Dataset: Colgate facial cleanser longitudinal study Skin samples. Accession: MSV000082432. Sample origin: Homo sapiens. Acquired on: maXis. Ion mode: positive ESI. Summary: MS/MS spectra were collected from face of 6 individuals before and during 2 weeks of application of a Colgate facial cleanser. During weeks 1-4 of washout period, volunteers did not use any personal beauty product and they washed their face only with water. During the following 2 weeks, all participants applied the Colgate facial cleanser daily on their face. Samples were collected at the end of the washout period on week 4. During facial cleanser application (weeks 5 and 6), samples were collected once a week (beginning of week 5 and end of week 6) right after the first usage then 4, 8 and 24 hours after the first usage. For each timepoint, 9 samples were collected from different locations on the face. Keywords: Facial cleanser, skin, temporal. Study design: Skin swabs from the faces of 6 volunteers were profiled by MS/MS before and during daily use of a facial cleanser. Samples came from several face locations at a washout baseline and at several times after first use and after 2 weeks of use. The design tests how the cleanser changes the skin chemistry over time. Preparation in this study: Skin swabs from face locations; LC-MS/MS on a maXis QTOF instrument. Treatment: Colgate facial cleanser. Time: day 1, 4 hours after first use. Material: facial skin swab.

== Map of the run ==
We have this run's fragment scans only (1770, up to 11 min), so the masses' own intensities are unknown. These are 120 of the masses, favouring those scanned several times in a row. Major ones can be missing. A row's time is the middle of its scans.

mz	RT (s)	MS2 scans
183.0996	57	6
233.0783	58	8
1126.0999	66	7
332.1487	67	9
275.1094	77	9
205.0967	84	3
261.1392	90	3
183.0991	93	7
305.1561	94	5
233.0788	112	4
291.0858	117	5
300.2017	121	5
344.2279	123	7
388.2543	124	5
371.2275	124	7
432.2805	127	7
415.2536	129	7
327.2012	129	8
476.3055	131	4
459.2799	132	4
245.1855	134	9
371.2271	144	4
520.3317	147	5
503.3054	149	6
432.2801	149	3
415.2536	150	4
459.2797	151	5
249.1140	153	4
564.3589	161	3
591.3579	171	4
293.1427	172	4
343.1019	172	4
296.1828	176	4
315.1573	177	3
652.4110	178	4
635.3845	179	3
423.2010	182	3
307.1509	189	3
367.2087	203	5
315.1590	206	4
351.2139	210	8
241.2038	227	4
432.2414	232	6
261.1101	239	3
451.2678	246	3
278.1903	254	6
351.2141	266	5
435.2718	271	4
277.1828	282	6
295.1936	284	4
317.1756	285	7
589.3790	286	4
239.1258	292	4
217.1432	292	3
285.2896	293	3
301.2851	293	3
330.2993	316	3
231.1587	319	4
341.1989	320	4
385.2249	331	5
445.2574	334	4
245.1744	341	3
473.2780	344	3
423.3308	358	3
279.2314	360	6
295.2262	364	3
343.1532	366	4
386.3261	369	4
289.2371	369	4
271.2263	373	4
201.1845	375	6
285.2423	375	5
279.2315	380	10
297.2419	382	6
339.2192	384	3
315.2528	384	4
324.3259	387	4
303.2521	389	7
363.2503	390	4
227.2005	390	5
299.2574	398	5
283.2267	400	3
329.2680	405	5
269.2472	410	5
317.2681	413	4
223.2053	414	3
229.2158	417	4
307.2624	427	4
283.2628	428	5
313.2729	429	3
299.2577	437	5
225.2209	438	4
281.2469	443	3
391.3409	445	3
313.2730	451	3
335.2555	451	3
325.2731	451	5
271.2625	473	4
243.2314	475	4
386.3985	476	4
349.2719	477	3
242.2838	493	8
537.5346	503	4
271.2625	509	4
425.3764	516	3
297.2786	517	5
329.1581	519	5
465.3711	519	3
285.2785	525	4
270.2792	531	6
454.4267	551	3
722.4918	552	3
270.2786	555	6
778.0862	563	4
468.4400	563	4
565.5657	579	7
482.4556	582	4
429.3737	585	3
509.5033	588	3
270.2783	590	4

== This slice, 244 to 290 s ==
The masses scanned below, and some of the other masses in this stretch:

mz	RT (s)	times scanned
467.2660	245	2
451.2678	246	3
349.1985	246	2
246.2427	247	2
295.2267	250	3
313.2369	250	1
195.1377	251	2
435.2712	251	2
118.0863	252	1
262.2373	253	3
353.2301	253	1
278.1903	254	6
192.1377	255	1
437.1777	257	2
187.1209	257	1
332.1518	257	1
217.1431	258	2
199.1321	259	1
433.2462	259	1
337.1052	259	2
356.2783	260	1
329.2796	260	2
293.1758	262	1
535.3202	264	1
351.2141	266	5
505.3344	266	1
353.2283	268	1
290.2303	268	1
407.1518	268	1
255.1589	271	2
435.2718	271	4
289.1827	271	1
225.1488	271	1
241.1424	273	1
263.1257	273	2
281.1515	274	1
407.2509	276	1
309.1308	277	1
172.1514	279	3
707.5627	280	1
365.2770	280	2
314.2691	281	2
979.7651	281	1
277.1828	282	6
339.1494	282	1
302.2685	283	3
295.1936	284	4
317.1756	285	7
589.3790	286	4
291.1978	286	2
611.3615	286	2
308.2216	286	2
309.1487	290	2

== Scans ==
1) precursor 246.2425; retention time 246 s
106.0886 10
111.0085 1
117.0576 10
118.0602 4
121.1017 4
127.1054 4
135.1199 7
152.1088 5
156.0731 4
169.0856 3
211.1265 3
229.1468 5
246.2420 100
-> Best ion formula, uncertain: C14H32NO2+. This scan alone may not settle the call.

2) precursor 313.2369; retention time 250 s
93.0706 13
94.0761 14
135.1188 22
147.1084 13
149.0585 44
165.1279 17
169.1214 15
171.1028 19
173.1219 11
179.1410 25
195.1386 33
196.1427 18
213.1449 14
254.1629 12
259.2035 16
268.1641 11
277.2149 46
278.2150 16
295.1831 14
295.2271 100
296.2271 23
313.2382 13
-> Ion C18H33O4+, likely [M+H]+ of C18H32O4; structure open.
Peak assignments: 93.0706: C7H9+ | 149.0585: C9H9O2+ | 165.1279: C11H17O+ | 169.1214: C10H17O2+ | 195.1386: C12H19O2+ | 259.2035: C18H27O+ | 277.2149: C18H29O2+ | 295.2271: C18H31O3+ | 313.2382: C18H33O4+ (precursor)

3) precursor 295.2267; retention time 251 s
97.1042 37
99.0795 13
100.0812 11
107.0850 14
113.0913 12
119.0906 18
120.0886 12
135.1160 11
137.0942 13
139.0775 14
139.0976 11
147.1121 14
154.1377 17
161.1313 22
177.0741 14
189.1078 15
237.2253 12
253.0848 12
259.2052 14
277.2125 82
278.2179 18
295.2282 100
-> Appears at about the same time as scan 2, and the two masses fit one molecule, C18H32O4, as [M+H]+ there and [M+H-H2O]+ here. The ion is then C18H31O3+.

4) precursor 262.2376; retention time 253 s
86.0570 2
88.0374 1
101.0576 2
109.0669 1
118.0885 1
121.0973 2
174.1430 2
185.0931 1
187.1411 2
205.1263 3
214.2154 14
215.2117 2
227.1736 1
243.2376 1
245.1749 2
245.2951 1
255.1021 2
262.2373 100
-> The ion is C14H32NO3+. This scan alone may not settle the call.

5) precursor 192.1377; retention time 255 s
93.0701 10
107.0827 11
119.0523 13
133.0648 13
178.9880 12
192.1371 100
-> Best ion formula, uncertain: C12H18NO+.

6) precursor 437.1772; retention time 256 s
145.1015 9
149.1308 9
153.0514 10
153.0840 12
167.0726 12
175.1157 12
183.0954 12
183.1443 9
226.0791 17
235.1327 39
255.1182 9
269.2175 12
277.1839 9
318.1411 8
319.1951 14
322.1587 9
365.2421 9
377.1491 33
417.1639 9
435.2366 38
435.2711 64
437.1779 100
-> Best ion formula, uncertain: C20H30NaO9+. This scan alone may not settle the call. Some main peaks are unassigned, so the spectrum may be mixed.

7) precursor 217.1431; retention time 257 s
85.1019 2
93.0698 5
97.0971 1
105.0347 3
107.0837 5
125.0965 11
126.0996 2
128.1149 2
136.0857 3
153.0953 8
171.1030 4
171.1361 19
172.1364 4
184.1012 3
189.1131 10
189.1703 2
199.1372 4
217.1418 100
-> Ion C11H21O4+, likely [M+H]+ of C11H20O4; structure open. This scan alone may not settle the call.
Peak assignments: 85.1019: C6H13+ | 93.0698: C7H9+ | 125.0965: C8H13O+ | 171.1361: C10H19O2+ | 189.1131: C9H17O4+ | 217.1418: C11H21O4+ (precursor)
Structure candidates for C11H20O4 [M+H]+, most likely first: azelaic acid monoethyl ester, CCOC(=O)CCCCCCCC(=O)O, p=49% | Undecanedioic acid, O=C(O)CCCCCCCCCC(=O)O, p=3% | not listed, p=48%

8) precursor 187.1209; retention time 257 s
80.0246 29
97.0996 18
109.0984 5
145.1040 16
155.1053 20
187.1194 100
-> The ion is C10H16N2Na+. Another ion of the same compound would help confirm this.

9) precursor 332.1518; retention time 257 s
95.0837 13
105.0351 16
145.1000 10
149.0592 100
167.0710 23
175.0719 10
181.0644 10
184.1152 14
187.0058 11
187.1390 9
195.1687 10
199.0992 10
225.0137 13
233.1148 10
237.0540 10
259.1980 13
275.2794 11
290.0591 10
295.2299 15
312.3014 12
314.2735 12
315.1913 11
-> Tentative formulas, best first: C15H26NO5S+, score 0.10.

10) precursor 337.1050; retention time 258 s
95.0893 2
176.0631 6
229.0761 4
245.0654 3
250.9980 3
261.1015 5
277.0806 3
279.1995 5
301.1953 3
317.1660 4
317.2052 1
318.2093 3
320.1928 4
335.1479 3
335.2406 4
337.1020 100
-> Best ion formula, uncertain: C18H18NaO5+. Another ion of the same compound would help confirm this.

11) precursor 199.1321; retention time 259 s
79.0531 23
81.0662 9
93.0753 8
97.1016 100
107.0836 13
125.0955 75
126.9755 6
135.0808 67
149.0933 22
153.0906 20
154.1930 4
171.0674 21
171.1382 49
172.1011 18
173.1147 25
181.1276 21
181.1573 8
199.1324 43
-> The ion is C11H19O3+. This scan alone may not settle the call.
Peak assignments: 79.0531: C6H7+ | 97.1016: C7H13+ | 125.0955: C8H13O+ | 135.0808: C9H11O+ | 153.0906: C9H13O2+ | 171.1382: C10H19O2+ | 199.1324: C11H19O3+ (precursor)

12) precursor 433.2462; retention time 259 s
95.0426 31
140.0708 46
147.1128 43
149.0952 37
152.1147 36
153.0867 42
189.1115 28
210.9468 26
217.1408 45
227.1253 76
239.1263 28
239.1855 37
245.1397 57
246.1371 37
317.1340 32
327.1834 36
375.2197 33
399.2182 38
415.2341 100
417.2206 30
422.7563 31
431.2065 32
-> The ion is C21H37O9+. This scan alone may not settle the call. Some main peaks are unassigned, so the spectrum may be mixed.

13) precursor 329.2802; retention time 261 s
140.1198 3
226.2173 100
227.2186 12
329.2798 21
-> Ion C18H37N2O3+, likely [M+H]+ of C18H36N2O3; structure open. This scan alone may not settle the call.
Peak assignments: 226.2173: C14H28NO+ | 329.2798: C18H37N2O3+ (precursor)

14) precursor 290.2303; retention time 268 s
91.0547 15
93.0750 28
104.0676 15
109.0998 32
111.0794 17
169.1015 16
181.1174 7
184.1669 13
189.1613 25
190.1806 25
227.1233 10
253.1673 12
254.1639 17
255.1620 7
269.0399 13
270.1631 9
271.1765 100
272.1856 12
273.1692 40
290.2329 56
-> No confident match or formula.

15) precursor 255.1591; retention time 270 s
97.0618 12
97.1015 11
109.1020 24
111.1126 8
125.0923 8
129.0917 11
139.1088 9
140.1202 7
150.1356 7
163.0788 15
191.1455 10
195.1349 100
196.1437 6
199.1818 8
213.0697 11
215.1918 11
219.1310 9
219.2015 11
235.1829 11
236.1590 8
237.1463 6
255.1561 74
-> Best ion formula, uncertain: C14H23O4+. This scan alone may not settle the call. Some main peaks are unassigned, so the spectrum may be mixed.

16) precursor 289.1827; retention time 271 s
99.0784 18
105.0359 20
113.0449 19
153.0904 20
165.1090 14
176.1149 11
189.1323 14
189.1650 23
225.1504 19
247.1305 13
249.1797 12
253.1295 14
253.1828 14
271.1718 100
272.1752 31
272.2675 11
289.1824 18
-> Best ion formula, uncertain: C15H29O3S+. This scan alone may not settle the call.

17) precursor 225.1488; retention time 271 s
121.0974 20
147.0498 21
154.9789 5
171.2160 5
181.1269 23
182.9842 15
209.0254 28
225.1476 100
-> Best ion formula, uncertain: C13H21O3+. This scan alone may not settle the call.

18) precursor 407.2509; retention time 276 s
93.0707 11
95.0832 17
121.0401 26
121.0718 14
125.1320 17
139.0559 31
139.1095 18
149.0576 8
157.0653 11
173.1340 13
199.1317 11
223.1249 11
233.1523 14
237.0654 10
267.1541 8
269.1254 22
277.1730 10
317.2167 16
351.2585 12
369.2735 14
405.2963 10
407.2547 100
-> Low-mass fragments fit 125.1320 C9H17+, 93.0707 C7H9+.

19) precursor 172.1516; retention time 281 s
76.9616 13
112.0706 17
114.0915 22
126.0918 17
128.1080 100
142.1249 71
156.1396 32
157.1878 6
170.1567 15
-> No annotation.

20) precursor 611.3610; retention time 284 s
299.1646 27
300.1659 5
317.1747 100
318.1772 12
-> Best ion formula, uncertain: C28H60NaO8S2+.

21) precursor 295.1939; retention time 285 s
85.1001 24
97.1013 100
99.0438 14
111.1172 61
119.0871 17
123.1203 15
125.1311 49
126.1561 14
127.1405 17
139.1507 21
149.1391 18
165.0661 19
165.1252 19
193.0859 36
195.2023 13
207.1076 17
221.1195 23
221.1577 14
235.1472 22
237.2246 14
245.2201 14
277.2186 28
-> Best ion formula, uncertain: C14H31O4S+. Some main peaks are unassigned, so the spectrum may be mixed.

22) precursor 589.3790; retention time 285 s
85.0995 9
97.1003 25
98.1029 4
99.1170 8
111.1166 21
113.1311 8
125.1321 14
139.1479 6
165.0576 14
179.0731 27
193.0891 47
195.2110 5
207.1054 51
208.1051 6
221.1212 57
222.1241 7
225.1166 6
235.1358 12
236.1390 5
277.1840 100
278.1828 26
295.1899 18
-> The ion is C28H61O8S2+.
Peak assignments: 97.1003: C7H13+ | 99.1170: C7H15+ | 111.1166: C8H15+ | 113.1311: C8H17+ | 125.1321: C9H17+ | 139.1479: C10H19+ | 165.0576: C6H13O3S+ | 179.0731: C7H15O3S+ | 193.0891: C8H17O3S+ | 195.2110: C14H27+ | 207.1054: C9H19O3S+ | 221.1212: C10H21O3S+ | 225.1166: C9H21O4S+ | 235.1358: C11H23O3S+ | 277.1840: C14H29O3S+ | 295.1899: C17H27O4+

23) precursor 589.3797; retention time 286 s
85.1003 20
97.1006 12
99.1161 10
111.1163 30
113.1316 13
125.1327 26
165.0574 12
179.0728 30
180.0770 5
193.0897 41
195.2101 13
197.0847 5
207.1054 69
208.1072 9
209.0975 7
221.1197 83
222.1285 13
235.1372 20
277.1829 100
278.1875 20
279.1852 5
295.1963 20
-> The ion is C28H61O8S2+.
Peak assignments: 85.1003: C6H13+ | 97.1006: C7H13+ | 99.1161: C7H15+ | 111.1163: C8H15+ | 113.1316: C8H17+ | 125.1327: C9H17+ | 165.0574: C6H13O3S+ | 179.0728: C7H15O3S+ | 193.0897: C8H17O3S+ | 195.2101: C14H27+ | 197.0847: C7H17O4S+ | 207.1054: C9H19O3S+ | 209.0975: C12H17OS+ | 221.1197: C10H21O3S+ | 235.1372: C11H23O3S+ | 277.1829: C14H29O3S+

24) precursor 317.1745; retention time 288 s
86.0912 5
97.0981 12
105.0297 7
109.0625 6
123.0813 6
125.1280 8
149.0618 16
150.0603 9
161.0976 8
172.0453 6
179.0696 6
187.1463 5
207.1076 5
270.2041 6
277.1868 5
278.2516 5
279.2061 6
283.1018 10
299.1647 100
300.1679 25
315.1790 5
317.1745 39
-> Best ion formula, uncertain: C14H30NaO4S+. Another ion of the same compound would help confirm this.
Peak assignments: 109.0625: C5H10NaO+ | 123.0813: C8H11O+ | 149.0618: C6H13O2S+ | 299.1647: C14H28NaO3S+ | 317.1745: C14H30NaO4S+ (precursor)

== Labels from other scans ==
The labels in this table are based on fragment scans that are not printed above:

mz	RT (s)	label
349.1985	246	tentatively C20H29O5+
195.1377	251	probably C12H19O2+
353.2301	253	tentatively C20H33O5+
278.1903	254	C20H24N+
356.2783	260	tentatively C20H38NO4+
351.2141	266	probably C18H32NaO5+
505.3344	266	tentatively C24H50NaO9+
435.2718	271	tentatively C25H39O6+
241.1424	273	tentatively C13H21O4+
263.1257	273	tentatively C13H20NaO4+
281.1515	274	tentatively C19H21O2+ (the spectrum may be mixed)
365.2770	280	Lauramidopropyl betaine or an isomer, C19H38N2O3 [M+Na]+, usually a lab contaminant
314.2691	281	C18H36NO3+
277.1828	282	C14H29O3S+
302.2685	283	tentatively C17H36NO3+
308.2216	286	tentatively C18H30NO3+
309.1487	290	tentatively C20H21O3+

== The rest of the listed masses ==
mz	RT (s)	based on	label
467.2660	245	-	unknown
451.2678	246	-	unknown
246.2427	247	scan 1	tentatively C14H32NO2+
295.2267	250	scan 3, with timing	probably [M+H-H2O]+ of the molecule that gives 313.2369 (C18H32O4)
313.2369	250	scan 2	probably C18H32O4 [M+H]+
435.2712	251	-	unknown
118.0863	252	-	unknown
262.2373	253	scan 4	probably C14H32NO3+
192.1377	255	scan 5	tentatively C12H18NO+
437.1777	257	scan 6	tentatively C20H30NaO9+ (the spectrum may be mixed)
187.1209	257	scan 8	probably C10H16N2Na+
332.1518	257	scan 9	unknown
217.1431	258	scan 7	probably C11H20O4 [M+H]+
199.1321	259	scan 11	probably C11H19O3+
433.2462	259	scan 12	probably C21H37O9+ (the spectrum may be mixed)
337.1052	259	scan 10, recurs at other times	tentatively C18H18NaO5+ (perhaps background, or a peak's tail)
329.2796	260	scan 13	probably C18H36N2O3 [M+H]+
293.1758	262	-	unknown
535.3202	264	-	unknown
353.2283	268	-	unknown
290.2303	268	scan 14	unknown
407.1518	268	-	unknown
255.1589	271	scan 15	tentatively C14H23O4+ (the spectrum may be mixed)
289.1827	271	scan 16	tentatively C15H29O3S+
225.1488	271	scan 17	tentatively C13H21O3+
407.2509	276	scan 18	unknown
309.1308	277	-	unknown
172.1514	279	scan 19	unknown
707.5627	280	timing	probably [2M+Na]+ of the molecule that gives 365.2770 (Lauramidopropyl betaine or an isomer), usually a lab contaminant
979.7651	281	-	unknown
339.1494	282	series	probably an ethoxylated polymer, in a series 44.026 Da apart in neutral mass
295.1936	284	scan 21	tentatively C14H31O4S+ (the spectrum may be mixed)
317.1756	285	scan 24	tentatively C14H30NaO4S+
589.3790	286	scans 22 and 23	C28H61O8S2+
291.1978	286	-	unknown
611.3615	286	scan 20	tentatively C28H60NaO8S2+

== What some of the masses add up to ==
- At 250 s, 2 masses probably come from one molecule, C18H32O4: 313.2369 [M+H]+ and 295.2267 [M+H-H2O]+.
- At 280 s, 2 masses probably come from one molecule, Lauramidopropyl betaine or an isomer (C19H38N2O3), usually a lab contaminant: 365.2770 [M+Na]+ and 707.5627 [2M+Na]+.